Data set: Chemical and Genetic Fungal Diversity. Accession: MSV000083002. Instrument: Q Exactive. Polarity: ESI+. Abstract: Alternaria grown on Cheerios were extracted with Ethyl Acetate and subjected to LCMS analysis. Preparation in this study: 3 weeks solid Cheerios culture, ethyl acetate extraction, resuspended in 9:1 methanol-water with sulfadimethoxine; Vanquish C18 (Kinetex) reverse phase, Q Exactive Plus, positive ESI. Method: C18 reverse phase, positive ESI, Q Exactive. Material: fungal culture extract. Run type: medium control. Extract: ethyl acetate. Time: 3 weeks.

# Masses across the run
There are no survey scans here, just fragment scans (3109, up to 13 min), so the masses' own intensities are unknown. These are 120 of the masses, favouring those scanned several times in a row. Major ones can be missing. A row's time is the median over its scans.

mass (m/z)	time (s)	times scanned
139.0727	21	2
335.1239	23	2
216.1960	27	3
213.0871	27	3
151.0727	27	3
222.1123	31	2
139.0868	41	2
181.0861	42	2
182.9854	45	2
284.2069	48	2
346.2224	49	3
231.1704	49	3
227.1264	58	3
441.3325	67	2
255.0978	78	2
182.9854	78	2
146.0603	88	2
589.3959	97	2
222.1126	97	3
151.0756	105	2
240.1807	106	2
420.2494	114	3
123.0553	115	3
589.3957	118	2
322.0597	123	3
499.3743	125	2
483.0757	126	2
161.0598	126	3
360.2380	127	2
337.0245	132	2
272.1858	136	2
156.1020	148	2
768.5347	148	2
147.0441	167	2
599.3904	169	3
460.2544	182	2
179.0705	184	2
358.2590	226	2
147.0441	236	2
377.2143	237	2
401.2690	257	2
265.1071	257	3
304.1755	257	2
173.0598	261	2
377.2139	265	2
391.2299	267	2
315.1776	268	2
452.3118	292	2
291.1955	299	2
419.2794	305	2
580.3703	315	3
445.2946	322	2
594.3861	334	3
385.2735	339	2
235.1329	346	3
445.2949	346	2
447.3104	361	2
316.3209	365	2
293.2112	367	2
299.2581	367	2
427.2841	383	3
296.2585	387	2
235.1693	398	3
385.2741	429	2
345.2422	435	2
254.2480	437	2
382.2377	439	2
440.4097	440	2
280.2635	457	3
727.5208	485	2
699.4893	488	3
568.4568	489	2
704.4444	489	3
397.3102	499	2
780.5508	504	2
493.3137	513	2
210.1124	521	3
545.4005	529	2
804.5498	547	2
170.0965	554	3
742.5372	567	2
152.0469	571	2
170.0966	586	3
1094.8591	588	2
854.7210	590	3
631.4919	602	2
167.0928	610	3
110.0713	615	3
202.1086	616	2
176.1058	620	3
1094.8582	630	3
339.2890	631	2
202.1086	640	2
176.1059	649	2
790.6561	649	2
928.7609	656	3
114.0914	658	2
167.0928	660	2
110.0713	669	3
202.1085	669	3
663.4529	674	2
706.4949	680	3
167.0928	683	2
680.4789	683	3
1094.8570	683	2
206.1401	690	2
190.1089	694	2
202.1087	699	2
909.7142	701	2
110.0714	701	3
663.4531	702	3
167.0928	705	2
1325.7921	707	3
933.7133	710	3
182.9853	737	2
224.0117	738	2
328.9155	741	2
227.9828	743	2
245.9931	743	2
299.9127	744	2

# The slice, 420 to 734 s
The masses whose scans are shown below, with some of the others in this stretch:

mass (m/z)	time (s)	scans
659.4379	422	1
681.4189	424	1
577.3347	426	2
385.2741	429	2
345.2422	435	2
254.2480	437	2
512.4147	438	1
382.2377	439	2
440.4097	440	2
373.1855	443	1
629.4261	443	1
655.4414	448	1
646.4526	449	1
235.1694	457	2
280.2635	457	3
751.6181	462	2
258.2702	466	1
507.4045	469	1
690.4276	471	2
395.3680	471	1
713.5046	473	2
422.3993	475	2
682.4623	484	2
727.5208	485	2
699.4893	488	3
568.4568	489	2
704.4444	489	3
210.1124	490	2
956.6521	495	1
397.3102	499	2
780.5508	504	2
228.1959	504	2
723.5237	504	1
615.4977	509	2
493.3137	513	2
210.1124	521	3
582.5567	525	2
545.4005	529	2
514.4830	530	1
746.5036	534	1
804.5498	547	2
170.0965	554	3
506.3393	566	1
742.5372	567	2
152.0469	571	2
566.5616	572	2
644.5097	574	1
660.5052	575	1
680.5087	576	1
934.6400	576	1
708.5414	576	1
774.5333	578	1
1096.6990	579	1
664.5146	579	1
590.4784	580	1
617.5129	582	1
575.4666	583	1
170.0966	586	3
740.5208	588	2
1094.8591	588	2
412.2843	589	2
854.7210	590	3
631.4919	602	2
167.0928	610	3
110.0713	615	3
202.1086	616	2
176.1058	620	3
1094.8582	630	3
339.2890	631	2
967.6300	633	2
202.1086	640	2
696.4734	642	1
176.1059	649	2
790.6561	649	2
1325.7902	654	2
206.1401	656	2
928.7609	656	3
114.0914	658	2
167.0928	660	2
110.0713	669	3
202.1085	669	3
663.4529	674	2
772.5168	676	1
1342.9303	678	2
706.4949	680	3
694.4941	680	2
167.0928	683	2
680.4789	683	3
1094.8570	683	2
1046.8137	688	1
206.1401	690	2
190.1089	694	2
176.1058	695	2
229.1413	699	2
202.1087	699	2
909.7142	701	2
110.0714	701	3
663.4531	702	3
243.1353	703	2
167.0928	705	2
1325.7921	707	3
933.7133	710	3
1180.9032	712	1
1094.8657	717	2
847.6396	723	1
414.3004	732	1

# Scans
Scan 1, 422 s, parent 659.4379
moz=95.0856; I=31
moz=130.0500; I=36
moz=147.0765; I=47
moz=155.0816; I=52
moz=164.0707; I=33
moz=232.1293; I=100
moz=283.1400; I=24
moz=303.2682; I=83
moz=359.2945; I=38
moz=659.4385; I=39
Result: Tentatively Fusaristatin A, C=C1NC(=O)C(C)C(CCC(C)C(=O)C=CC(C)=CCCC(C)CCCCCC)OC(=O)C(CCC(N)=O)NC(=O)C(C)CNC1=O or a related isomer (C36H58N4O7, [M+H]+). Confidence 0.69.
Peaks: m/z 95.0856 C7H11+ | m/z 130.0500 C5H8NO3+ | m/z 147.0765 C5H11N2O3+ | m/z 155.0816 C7H11N2O2+ | m/z 164.0707 C9H10NO2+ | m/z 232.1293 C9H18N3O4+ | m/z 283.1400 C12H19N4O4+ | m/z 303.2682 C21H35O+ | m/z 359.2945 C24H39O2+ | m/z 659.4385 C36H59N4O7+ (precursor)

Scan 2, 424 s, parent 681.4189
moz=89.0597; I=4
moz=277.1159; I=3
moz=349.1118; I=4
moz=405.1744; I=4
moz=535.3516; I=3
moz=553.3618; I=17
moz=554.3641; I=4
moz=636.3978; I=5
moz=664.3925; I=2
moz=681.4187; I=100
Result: Elutes with scan 1, and together they fit one molecule, C36H58N4O7, as [M+H]+ there and [M+Na]+ here. The ion is then C36H58N4NaO7+.
Possible structures for C36H58N4O7 [M+Na]+ (probability): Fusaristatin A, C=C1NC(=O)C(C)C(CCC(C)C(=O)C=CC(C)=CCCC(C)CCCCCC)OC(=O)C(CCC(N)=O)NC(=O)C(C)CNC1=O 0.50 | something else 0.50
Peaks: m/z 277.1159 C12H18N2NaO4+ | m/z 349.1118 C13H18N4NaO6+ | m/z 405.1744 C17H26N4NaO6+ | m/z 636.3978 C35H55N3NaO6+ (loss of CH3NO) | m/z 664.3925 C36H55N3NaO7+ (loss of NH3) | m/z 681.4187 C36H58N4NaO7+ (precursor)

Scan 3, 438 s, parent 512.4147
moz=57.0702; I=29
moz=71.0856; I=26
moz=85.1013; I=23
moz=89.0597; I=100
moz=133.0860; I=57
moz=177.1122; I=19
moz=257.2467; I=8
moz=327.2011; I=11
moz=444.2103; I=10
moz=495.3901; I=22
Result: Ion formula C26H58NO8+; adduct and structure open. Confidence 1.00.
Peaks: m/z 57.0702 C4H9+ | m/z 71.0856 C5H11+ | m/z 85.1013 C6H13+ | m/z 89.0597 C4H9O2+ | m/z 133.0860 C6H13O3+ | m/z 177.1122 C8H17O4+ | m/z 257.2467 C16H33O2+ | m/z 327.2011 C14H31O8+ (loss of C12H27N) | m/z 495.3901 C26H55O8+ (loss of NH3)

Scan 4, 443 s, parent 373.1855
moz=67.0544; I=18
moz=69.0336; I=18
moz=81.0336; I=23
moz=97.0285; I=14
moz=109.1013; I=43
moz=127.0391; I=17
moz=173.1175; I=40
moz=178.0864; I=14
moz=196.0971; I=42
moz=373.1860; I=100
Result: Ion formula C18H29O8+; adduct and structure open. Confidence 0.96.
Peaks: m/z 67.0544 C5H7+ | m/z 69.0336 C4H5O+ | m/z 81.0336 C5H5O+ | m/z 97.0285 C5H5O2+ | m/z 109.1013 C8H13+ | m/z 127.0391 C6H7O3+ | m/z 173.1175 C9H17O3+ | m/z 373.1860 C18H29O8+ (precursor)

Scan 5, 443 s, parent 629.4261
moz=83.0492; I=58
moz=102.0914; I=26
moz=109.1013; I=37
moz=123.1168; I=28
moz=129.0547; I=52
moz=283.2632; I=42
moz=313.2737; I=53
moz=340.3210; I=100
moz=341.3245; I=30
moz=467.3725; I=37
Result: Ion formula probably C34H61O10+. Confidence 0.85.
Peaks: m/z 83.0492 C5H7O+ | m/z 109.1013 C8H13+ | m/z 123.1168 C9H15+ | m/z 129.0547 C6H9O3+ | m/z 283.2632 C18H35O2+ | m/z 313.2737 C19H37O3+ | m/z 467.3725 C28H51O5+ (loss of C6H10O5)

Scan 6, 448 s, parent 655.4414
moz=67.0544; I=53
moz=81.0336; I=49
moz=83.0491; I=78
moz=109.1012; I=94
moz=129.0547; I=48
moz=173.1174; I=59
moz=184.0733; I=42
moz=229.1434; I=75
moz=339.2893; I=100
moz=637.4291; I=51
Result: Ion C36H63O10+; neutral C36H62O10, RDBE 6; structure open.
Peaks: m/z 67.0544 C5H7+ | m/z 81.0336 C5H5O+ | m/z 83.0491 C5H7O+ | m/z 109.1012 C8H13+ | m/z 129.0547 C6H9O3+ | m/z 173.1174 C9H17O3+ | m/z 229.1434 C12H21O4+ | m/z 339.2893 C21H39O3+ | m/z 637.4291 C36H61O9+ (loss of H2O)

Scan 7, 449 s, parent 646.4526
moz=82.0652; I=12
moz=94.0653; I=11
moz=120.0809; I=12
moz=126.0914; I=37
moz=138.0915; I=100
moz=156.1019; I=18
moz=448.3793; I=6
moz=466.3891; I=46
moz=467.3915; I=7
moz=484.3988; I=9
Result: Probably HexCer 28:2;O4, C34H63NO10, as [M+H]+. Confidence 0.87.
Peaks: m/z 82.0652 C5H8N+ | m/z 94.0653 C6H8N+ | m/z 120.0809 C8H10N+ | m/z 126.0914 C7H12NO+ | m/z 138.0915 C8H12NO+ | m/z 156.1019 C8H14NO2+ | m/z 448.3793 C28H50NO3+ (loss of C6H14O7) | m/z 466.3891 C28H52NO4+ (loss of C6H12O6) | m/z 484.3988 C28H54NO5+ (loss of C6H10O5)

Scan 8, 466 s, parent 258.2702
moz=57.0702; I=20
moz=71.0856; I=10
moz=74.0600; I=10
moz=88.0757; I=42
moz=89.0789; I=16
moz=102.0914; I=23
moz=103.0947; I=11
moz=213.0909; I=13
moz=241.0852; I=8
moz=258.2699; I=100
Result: By mass alone: 57.0702 C4H9+. No formula scored well. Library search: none.

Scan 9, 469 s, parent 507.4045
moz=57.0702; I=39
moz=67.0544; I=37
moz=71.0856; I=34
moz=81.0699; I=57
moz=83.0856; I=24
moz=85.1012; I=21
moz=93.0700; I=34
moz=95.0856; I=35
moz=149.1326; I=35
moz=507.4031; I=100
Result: Ion formula C31H55O5+; adduct and structure open. Confidence 0.91.
Peaks: m/z 57.0702 C4H9+ | m/z 67.0544 C5H7+ | m/z 71.0856 C5H11+ | m/z 81.0699 C6H9+ | m/z 83.0856 C6H11+ | m/z 85.1012 C6H13+ | m/z 93.0700 C7H9+ | m/z 95.0856 C7H11+ | m/z 149.1326 C11H17+ | m/z 507.4031 C31H55O5+ (precursor)

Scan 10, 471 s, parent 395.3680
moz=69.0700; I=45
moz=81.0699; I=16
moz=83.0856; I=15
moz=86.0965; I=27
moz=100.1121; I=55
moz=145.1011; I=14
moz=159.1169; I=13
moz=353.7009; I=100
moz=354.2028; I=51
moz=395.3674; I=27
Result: By mass alone: 159.1169 C12H15+, 145.1011 C11H13+, 100.1121 C6H14N+, 86.0965 C5H12N+, 83.0856 C6H11+, 81.0699 C6H9+, 69.0700 C5H9+. Often a marker: 86.0965 (leucine or isoleucine immonium); isomers are possible. No formula scored well. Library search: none.

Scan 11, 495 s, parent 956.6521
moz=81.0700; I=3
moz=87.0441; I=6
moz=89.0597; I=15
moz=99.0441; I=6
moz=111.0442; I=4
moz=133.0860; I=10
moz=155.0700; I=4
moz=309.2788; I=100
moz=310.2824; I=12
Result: Ion formula probably C48H94NO17+. Confidence 0.66.
Peaks: m/z 87.0441 C4H7O2+ | m/z 89.0597 C4H9O2+ | m/z 99.0441 C5H7O2+ | m/z 111.0442 C6H7O2+ | m/z 133.0860 C6H13O3+ | m/z 155.0700 C8H11O3+ | m/z 309.2788 C20H37O2+

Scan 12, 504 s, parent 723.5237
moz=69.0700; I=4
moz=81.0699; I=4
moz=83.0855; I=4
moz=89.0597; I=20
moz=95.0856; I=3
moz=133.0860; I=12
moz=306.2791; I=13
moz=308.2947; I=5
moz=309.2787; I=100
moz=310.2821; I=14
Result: Ion formula C38H75O12+; adduct and structure open. Confidence 0.97. Class: Fatty Acyls.
Peaks: m/z 89.0597 C4H9O2+ | m/z 133.0860 C6H13O3+ | m/z 309.2787 C20H37O2+

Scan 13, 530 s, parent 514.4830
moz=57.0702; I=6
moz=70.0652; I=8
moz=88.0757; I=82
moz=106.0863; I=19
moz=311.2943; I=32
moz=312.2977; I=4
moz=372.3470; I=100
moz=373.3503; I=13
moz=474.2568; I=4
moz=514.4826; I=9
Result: Ion formula probably C31H64NO4+. Another ion of the same compound would help confirm this. Confidence 0.81.
Peaks: m/z 57.0702 C4H9+ | m/z 70.0652 C4H8N+ | m/z 88.0757 C4H10NO+ | m/z 106.0863 C4H12NO2+ | m/z 311.2943 C20H39O2+ | m/z 372.3470 C22H46NO3+ (loss of C9H18O) | m/z 514.4826 C31H64NO4+ (precursor)

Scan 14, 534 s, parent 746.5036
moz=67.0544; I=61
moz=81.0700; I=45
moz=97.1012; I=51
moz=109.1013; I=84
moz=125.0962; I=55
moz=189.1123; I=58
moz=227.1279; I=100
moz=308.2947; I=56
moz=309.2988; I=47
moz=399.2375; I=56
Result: Ion formula C39H72NO12+; adduct and structure open. Confidence 0.94.
Peaks: m/z 67.0544 C5H7+ | m/z 81.0700 C6H9+ | m/z 97.1012 C7H13+ | m/z 109.1013 C8H13+ | m/z 125.0962 C8H13O+ | m/z 189.1123 C9H17O4+ | m/z 227.1279 C12H19O4+ | m/z 308.2947 C20H38NO+ | m/z 399.2375 C21H35O7+

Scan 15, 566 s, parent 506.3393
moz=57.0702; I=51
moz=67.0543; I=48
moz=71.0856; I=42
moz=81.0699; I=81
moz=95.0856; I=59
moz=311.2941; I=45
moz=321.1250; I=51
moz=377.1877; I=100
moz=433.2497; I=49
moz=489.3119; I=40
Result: Ion formula C29H49NO4P+; adduct and structure open. Another ion of the same compound would help confirm this. Confidence 0.95.
Peaks: m/z 57.0702 C4H9+ | m/z 67.0543 C5H7+ | m/z 71.0856 C5H11+ | m/z 81.0699 C6H9+ | m/z 95.0856 C7H11+ | m/z 321.1250 C17H22O4P+ (loss of C12H27N) | m/z 377.1877 C21H30O4P+ (loss of C8H19N) | m/z 433.2497 C25H38O4P+ (loss of C4H11N) | m/z 489.3119 C29H46O4P+ (loss of NH3)

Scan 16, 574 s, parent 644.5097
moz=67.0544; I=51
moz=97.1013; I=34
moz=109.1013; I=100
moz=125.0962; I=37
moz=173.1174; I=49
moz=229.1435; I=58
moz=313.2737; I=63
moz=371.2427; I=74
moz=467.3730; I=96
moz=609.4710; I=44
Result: Ion formula probably C36H70NO8+.
Peaks: m/z 67.0544 C5H7+ | m/z 97.1013 C7H13+ | m/z 109.1013 C8H13+ | m/z 125.0962 C8H13O+ | m/z 173.1174 C9H17O3+ | m/z 229.1435 C12H21O4+ | m/z 313.2737 C19H37O3+ | m/z 371.2427 C20H35O6+ | m/z 467.3730 C28H51O5+ (loss of C8H19NO3) | m/z 609.4710 C36H65O7+ (loss of H2O + NH3)

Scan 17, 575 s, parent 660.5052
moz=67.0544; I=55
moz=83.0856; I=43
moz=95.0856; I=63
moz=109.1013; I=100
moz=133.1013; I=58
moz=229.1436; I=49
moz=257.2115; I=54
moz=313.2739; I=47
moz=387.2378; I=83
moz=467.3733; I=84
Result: Tentatively CCCCCCCCCCCCCC(=O)OCC(COC(=O)CCC(=O)OCO)OC(=O)CCCCCCCCCCCCC or a related isomer (C36H66O9, [M+NH4]+). Confidence 0.50.
Peaks: m/z 67.0544 C5H7+ | m/z 83.0856 C6H11+ | m/z 95.0856 C7H11+ | m/z 109.1013 C8H13+ | m/z 133.1013 C10H13+ | m/z 229.1436 C12H21O4+ | m/z 257.2115 C15H29O3+ | m/z 313.2739 C19H37O3+ | m/z 387.2378 C20H35O7+ | m/z 467.3733 C28H51O5+ (loss of C8H19NO4)

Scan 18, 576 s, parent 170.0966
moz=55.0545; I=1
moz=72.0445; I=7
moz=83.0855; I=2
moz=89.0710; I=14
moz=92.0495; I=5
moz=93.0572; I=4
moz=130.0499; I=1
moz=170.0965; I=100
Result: Ion formula C12H12N+; adduct and structure open.

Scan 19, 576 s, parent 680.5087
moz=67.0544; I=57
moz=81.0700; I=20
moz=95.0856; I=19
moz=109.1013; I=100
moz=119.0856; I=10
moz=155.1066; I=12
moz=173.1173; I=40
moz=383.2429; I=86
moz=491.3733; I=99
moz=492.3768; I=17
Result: Ion formula probably C39H70NO8+.
Peaks: m/z 67.0544 C5H7+ | m/z 81.0700 C6H9+ | m/z 95.0856 C7H11+ | m/z 109.1013 C8H13+ | m/z 119.0856 C9H11+ | m/z 155.1066 C9H15O2+ | m/z 173.1173 C9H17O3+ | m/z 383.2429 C21H35O6+ | m/z 491.3733 C30H51O5+ (loss of C9H19NO3)

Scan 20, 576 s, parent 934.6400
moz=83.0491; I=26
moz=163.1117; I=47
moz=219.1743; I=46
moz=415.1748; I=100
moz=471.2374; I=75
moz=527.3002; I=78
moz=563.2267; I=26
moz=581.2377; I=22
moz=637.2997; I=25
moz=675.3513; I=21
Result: Likely CC(C)(C)c1cc(CCC(=O)OCC(CO)(COC(=O)CCc2cc(C(C)(C)C)c(O)c(C(C)(C)C)c2)COC(=O)CCc2cc(C(C)(C)C)c(O)c(C(C)(C)C)c2)cc(C(C)(C)C)c1O (C56H84O10, [M+NH4]+). Confidence 0.75.
Possible structures for C56H84O10 [M+NH4]+ (probability): CC(C)(C)c1cc(CCC(=O)OCC(CO)(COC(=O)CCc2cc(C(C)(C)C)c(O)c(C(C)(C)C)c2)COC(=O)CCc2cc(C(C)(C)C)c(O)c(C(C)(C)C)c2)cc(C(C)(C)C)c1O 0.75 | something else 0.25
Peaks: m/z 83.0491 C5H7O+ | m/z 163.1117 C11H15O+ | m/z 219.1743 C15H23O+ (piece *Cc1cc(C(C)(C)C)c(O)c(C(C)(C)C)c1) | m/z 415.1748 C23H27O7+ | m/z 471.2374 C27H35O7+ | m/z 527.3002 C31H43O7+ | m/z 581.2377 C32H37O10+ | m/z 637.2997 C36H45O10+

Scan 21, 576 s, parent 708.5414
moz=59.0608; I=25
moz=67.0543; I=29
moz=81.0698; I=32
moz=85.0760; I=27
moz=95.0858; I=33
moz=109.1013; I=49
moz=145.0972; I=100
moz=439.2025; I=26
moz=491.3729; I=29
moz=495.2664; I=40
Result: Ion formula probably C41H74NO8+. Confidence 0.69.
Peaks: m/z 67.0543 C5H7+ | m/z 81.0698 C6H9+ | m/z 95.0858 C7H11+ | m/z 109.1013 C8H13+ | m/z 491.3729 C30H51O5+

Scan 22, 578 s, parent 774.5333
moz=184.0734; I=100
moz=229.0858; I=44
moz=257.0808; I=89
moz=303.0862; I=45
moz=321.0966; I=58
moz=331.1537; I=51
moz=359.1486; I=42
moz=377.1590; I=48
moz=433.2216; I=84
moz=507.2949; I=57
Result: No formula scored well. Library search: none.

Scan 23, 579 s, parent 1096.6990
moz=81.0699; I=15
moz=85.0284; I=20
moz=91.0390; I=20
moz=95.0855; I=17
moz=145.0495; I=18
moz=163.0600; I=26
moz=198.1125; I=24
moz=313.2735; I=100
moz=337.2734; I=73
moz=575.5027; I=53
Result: By mass alone: 163.0600 C6H11O5+, 145.0495 C6H9O4+, 95.0855 C7H11+, 91.0390 C3H7O3+, 85.0284 C4H5O2+, 81.0699 C6H9+. Often a marker: 163.0600 (hexose oxonium); isomers are possible. No formula scored well. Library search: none.

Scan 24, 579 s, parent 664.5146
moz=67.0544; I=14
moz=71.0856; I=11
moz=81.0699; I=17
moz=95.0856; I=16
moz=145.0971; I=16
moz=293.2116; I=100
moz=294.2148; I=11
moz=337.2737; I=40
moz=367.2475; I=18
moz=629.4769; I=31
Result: C39H70NO7+; most likely C39H66O7 as [M+NH4]+. No structure assigned. Confidence 0.81.
Peaks: m/z 67.0544 C5H7+ | m/z 71.0856 C5H11+ | m/z 81.0699 C6H9+ | m/z 95.0856 C7H11+ | m/z 293.2116 C18H29O3+ | m/z 337.2737 C21H37O3+ | m/z 367.2475 C21H35O5+ | m/z 629.4769 C39H65O6+ (loss of H2O + NH3)

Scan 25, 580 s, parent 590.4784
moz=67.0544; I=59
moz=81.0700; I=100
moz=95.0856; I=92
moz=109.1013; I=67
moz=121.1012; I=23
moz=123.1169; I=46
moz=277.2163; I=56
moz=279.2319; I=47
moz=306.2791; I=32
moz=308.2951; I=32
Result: Ion formula probably C36H64NO5+. Confidence 0.53.
Peaks: m/z 67.0544 C5H7+ | m/z 81.0700 C6H9+ | m/z 95.0856 C7H11+ | m/z 109.1013 C8H13+ | m/z 121.1012 C9H13+ | m/z 123.1169 C9H15+ | m/z 277.2163 C18H29O2+ | m/z 279.2319 C18H31O2+ | m/z 306.2791 C20H36NO+ | m/z 308.2951 C20H38NO+

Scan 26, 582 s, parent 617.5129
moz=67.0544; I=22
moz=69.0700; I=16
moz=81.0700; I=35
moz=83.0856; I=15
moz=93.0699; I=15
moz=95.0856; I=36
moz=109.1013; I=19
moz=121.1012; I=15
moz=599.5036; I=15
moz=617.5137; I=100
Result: Ion formula probably C39H69O5+. Confidence 0.70.
Peaks: m/z 67.0544 C5H7+ | m/z 69.0700 C5H9+ | m/z 81.0700 C6H9+ | m/z 83.0856 C6H11+ | m/z 93.0699 C7H9+ | m/z 95.0856 C7H11+ | m/z 109.1013 C8H13+ | m/z 121.1012 C9H13+ | m/z 599.5036 C39H67O4+ (loss of H2O) | m/z 617.5137 C39H69O5+ (precursor)

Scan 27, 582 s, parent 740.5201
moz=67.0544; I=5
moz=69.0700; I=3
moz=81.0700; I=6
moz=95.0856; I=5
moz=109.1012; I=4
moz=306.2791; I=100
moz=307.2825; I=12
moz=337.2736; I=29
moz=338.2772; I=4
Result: C41H75NO8P+; most likely C41H74NO8P as [M+H]+. No structure assigned. Confidence 0.97.
Peaks: m/z 67.0544 C5H7+ | m/z 81.0700 C6H9+ | m/z 95.0856 C7H11+ | m/z 109.1012 C8H13+ | m/z 306.2791 C20H36NO+ | m/z 337.2736 C21H37O3+

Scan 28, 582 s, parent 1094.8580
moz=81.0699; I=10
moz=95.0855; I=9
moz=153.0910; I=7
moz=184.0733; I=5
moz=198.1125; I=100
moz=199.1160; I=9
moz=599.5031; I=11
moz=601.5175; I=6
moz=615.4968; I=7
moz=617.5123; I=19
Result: By mass alone: 95.0855 C7H11+, 81.0699 C6H9+. No formula scored well. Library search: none.

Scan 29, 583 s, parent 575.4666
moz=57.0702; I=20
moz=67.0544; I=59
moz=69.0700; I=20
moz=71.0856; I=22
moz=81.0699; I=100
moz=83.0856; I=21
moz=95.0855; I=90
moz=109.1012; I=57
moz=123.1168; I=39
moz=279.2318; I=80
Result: Ion formula probably C36H63O5+. This scan alone may not settle the call. Confidence 0.82.
Peaks: m/z 57.0702 C4H9+ | m/z 67.0544 C5H7+ | m/z 69.0700 C5H9+ | m/z 71.0856 C5H11+ | m/z 81.0699 C6H9+ | m/z 83.0856 C6H11+ | m/z 95.0855 C7H11+ | m/z 109.1012 C8H13+ | m/z 123.1168 C9H15+ | m/z 279.2318 C18H31O2+

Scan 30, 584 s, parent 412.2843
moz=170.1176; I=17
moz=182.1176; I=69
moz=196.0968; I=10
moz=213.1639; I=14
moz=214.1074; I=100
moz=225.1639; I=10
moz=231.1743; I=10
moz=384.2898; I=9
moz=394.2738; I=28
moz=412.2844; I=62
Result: Ion formula C26H38NO3+; adduct and structure open. Confidence 0.99. Class: Prenol lipids.
Peaks: m/z 170.1176 C9H16NO2+ | m/z 182.1176 C10H16NO2+ | m/z 196.0968 C10H14NO3+ | m/z 213.1639 C16H21+ (loss of C10H17NO3) | m/z 225.1639 C17H21+ (loss of C9H17NO3) | m/z 231.1743 C16H23O+ (loss of C10H15NO2) | m/z 384.2898 C25H38NO2+ (loss of CO) | m/z 394.2738 C26H36NO2+ (loss of H2O) | m/z 412.2844 C26H38NO3+ (precursor)

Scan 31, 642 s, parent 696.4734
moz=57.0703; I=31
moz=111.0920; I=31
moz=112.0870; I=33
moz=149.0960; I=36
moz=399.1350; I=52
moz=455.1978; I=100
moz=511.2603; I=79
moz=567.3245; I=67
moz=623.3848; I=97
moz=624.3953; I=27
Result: By mass alone: 149.0960 C10H13O+, 112.0870 C5H10N3+, 111.0920 C6H11N2+, 57.0703 C4H9+. No formula scored well. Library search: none.

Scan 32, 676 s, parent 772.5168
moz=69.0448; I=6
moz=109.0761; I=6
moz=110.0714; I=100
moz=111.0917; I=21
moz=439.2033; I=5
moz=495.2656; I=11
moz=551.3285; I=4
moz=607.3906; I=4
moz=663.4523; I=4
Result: By mass alone: 111.0917 C6H11N2+, 110.0714 C5H8N3+, 109.0761 C6H9N2+, 69.0448 C3H5N2+. Often a marker: 110.0714 (histidine immonium); isomers are possible. No formula scored well. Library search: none.

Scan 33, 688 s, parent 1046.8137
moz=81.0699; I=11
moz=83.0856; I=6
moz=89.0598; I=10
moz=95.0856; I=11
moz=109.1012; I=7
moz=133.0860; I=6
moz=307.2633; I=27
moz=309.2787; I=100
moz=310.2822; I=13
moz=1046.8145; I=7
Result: By mass alone: 133.0860 C6H13O3+, 109.1012 C8H13+, 95.0856 C7H11+, 89.0598 C4H9O2+, 83.0856 C6H11+, 81.0699 C6H9+. No formula scored well. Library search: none.

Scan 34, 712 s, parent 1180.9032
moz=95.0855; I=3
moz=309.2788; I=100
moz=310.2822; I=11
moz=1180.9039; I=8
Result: Ion formula probably C64H126NO17+. Confidence 0.57.
Possible structures for C64H122O17 [M+NH4]+ (probability): CCCCCCCCC=CCCCCCCCC(=O)OCCOCCOCCOCCOCCOCCOCCOCCOCCOCCOCCOCCOCCOCCOC(=O)CCCCCCCC=CCCCCCCCC (in silico) 0.17 | something else 0.83
Peaks: m/z 309.2788 C20H37O2+ | m/z 1180.9039 C64H126NO17+ (precursor)

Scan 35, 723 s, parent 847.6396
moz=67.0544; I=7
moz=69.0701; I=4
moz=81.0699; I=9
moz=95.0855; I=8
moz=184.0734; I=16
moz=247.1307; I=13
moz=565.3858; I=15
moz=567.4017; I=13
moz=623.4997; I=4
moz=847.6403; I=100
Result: By mass alone: 95.0855 C7H11+, 81.0699 C6H9+, 69.0701 C5H9+, 67.0544 C5H7+. No formula scored well. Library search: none.

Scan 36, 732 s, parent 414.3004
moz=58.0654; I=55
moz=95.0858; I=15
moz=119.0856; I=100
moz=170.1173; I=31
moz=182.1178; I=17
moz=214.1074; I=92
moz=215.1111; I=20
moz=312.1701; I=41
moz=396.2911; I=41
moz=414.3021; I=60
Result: C26H40NO3+; most likely C26H39NO3 as [M+H]+. No structure assigned. Confidence 0.94.
Possible structures for C26H39NO3 [M+H]+ (probability): CC=C(C)C1C=CC2CC(C)CC(C)C2C1C(O)=C1C(=O)C(C(C)CC)N(C)C1=O 0.08 | Trichobotrysin E, CC=C(C)C1C(C)=CC2CCCC(C)C2C1C(O)=C1C(=O)C(C(C)CC)N(C)C1=O 0.08 | something else 0.84
Peaks: m/z 58.0654 C3H8N+ | m/z 95.0858 C7H11+ | m/z 119.0856 C9H11+ | m/z 170.1173 C9H16NO2+ | m/z 182.1178 C10H16NO2+ | m/z 396.2911 C26H38NO2+ (loss of H2O) | m/z 414.3021 C26H40NO3+ (precursor)

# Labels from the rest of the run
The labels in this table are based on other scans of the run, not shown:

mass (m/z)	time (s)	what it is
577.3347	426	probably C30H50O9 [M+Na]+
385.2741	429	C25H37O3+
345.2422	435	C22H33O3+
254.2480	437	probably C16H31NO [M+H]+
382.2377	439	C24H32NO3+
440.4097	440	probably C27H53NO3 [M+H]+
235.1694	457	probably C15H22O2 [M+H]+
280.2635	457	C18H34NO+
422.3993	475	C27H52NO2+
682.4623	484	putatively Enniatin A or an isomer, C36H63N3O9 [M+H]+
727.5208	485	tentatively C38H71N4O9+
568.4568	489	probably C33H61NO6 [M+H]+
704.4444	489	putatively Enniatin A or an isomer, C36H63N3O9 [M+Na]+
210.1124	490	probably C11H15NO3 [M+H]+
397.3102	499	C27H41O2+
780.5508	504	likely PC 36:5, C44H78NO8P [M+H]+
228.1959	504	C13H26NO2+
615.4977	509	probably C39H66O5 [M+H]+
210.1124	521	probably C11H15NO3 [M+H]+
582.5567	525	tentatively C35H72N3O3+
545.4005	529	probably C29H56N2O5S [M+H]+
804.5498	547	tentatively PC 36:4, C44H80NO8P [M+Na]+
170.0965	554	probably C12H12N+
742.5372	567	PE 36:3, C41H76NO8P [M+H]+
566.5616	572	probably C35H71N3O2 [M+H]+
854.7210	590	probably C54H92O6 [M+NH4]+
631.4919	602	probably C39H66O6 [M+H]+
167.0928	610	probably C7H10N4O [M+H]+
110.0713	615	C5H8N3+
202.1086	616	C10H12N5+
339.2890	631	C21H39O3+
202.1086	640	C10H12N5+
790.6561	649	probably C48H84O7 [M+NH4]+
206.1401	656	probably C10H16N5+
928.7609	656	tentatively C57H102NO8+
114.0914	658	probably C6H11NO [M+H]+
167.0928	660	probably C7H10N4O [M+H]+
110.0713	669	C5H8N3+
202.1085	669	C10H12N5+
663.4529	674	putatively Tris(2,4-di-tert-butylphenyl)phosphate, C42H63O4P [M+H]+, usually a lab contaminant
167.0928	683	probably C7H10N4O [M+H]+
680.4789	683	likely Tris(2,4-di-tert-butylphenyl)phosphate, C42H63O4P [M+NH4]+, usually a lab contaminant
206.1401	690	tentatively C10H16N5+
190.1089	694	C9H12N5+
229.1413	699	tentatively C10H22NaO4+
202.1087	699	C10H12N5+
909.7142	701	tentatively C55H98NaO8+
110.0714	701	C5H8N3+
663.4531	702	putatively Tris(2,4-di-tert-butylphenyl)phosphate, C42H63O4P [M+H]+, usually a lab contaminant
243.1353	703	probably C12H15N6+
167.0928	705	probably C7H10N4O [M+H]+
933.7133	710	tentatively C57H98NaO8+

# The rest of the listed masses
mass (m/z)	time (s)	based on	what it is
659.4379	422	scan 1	tentatively Fusaristatin A or an isomer, C36H58N4O7 [M+H]+
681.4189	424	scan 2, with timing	probably [M+Na]+ of the molecule that gives 659.4379 (tentatively Fusaristatin A or an isomer)
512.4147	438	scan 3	C26H58NO8+
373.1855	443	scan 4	C18H29O8+
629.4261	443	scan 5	tentatively C34H61O10+
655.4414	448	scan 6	C36H63O10+
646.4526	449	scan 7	likely HexCer 28:2;O4, C34H63NO10 [M+H]+
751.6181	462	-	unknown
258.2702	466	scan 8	unknown
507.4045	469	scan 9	C31H55O5+
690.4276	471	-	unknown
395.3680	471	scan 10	unknown
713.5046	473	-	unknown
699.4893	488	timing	probably [M+NH4]+ of the molecule that gives 682.4623 (putatively Enniatin A or an isomer)
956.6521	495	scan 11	tentatively C48H94NO17+
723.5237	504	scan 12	C38H75O12+
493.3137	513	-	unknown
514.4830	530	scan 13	tentatively C31H64NO4+
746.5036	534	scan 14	C39H72NO12+
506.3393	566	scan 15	probably C29H49NO4P+
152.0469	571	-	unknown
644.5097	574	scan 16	tentatively C36H70NO8+
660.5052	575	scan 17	tentatively CCCCCCCCCCCCCC(=O)OCC(COC(=O)CCC(=O)OCO)OC(=O)CCCCCCCCCCCCC or an isomer, C36H66O9 [M+NH4]+
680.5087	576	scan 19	tentatively C39H70NO8+
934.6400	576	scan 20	likely CC(C)(C)c1cc(CCC(=O)OCC(CO)(COC(=O)CCc2cc(C(C)(C)C)c(O)c(C(C)(C)C)c2)COC(=O)CCc2cc(C(C)(C)C)c(O)c(C(C)(C)C)c2)cc(C(C)(C)C)c1O, C56H84O10 [M+NH4]+, usually a lab contaminant
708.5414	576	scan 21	tentatively C41H74NO8+
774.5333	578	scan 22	unknown
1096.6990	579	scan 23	unknown
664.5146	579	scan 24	probably C39H66O7 [M+NH4]+
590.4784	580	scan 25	tentatively C36H64NO5+
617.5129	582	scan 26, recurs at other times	tentatively C39H69O5+ (perhaps background, or a peak's tail)
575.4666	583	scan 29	tentatively C36H63O5+
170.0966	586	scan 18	probably C12H12N+
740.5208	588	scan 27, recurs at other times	probably C41H74NO8P [M+H]+ (perhaps background, or a peak's tail)
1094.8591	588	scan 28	unknown
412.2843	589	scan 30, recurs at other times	C26H38NO3+ (perhaps background, or a peak's tail)
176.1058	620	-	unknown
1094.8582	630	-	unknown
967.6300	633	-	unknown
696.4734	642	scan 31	unknown
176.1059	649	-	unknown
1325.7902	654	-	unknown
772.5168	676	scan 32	unknown
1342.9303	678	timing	probably [2M+NH4]+ of the molecule that gives 663.4529 (putatively Tris(2,4-di-tert-butylphenyl)phosphate), usually a lab contaminant
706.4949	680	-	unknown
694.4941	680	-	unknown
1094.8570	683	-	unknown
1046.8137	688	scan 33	unknown
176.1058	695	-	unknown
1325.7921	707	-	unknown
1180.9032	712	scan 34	tentatively C64H126NO17+
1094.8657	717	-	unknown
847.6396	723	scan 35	unknown
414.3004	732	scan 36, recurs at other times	probably C26H39NO3 [M+H]+ (perhaps background, or a peak's tail)

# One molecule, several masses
- At 422 s, 2 masses probably come from one molecule, tentatively Fusaristatin A or an isomer (C36H58N4O7): 659.4379 [M+H]+ and 681.4189 [M+Na]+.
- At 484 s, 2 masses probably come from one molecule, putatively Enniatin A or an isomer (C36H63N3O9): 682.4623 [M+H]+ and 699.4893 [M+NH4]+.
- At 674 s, 2 masses probably come from one molecule, putatively Tris(2,4-di-tert-butylphenyl)phosphate (C42H63O4P), usually a lab contaminant: 663.4529 [M+H]+ and 1342.9303 [2M+NH4]+.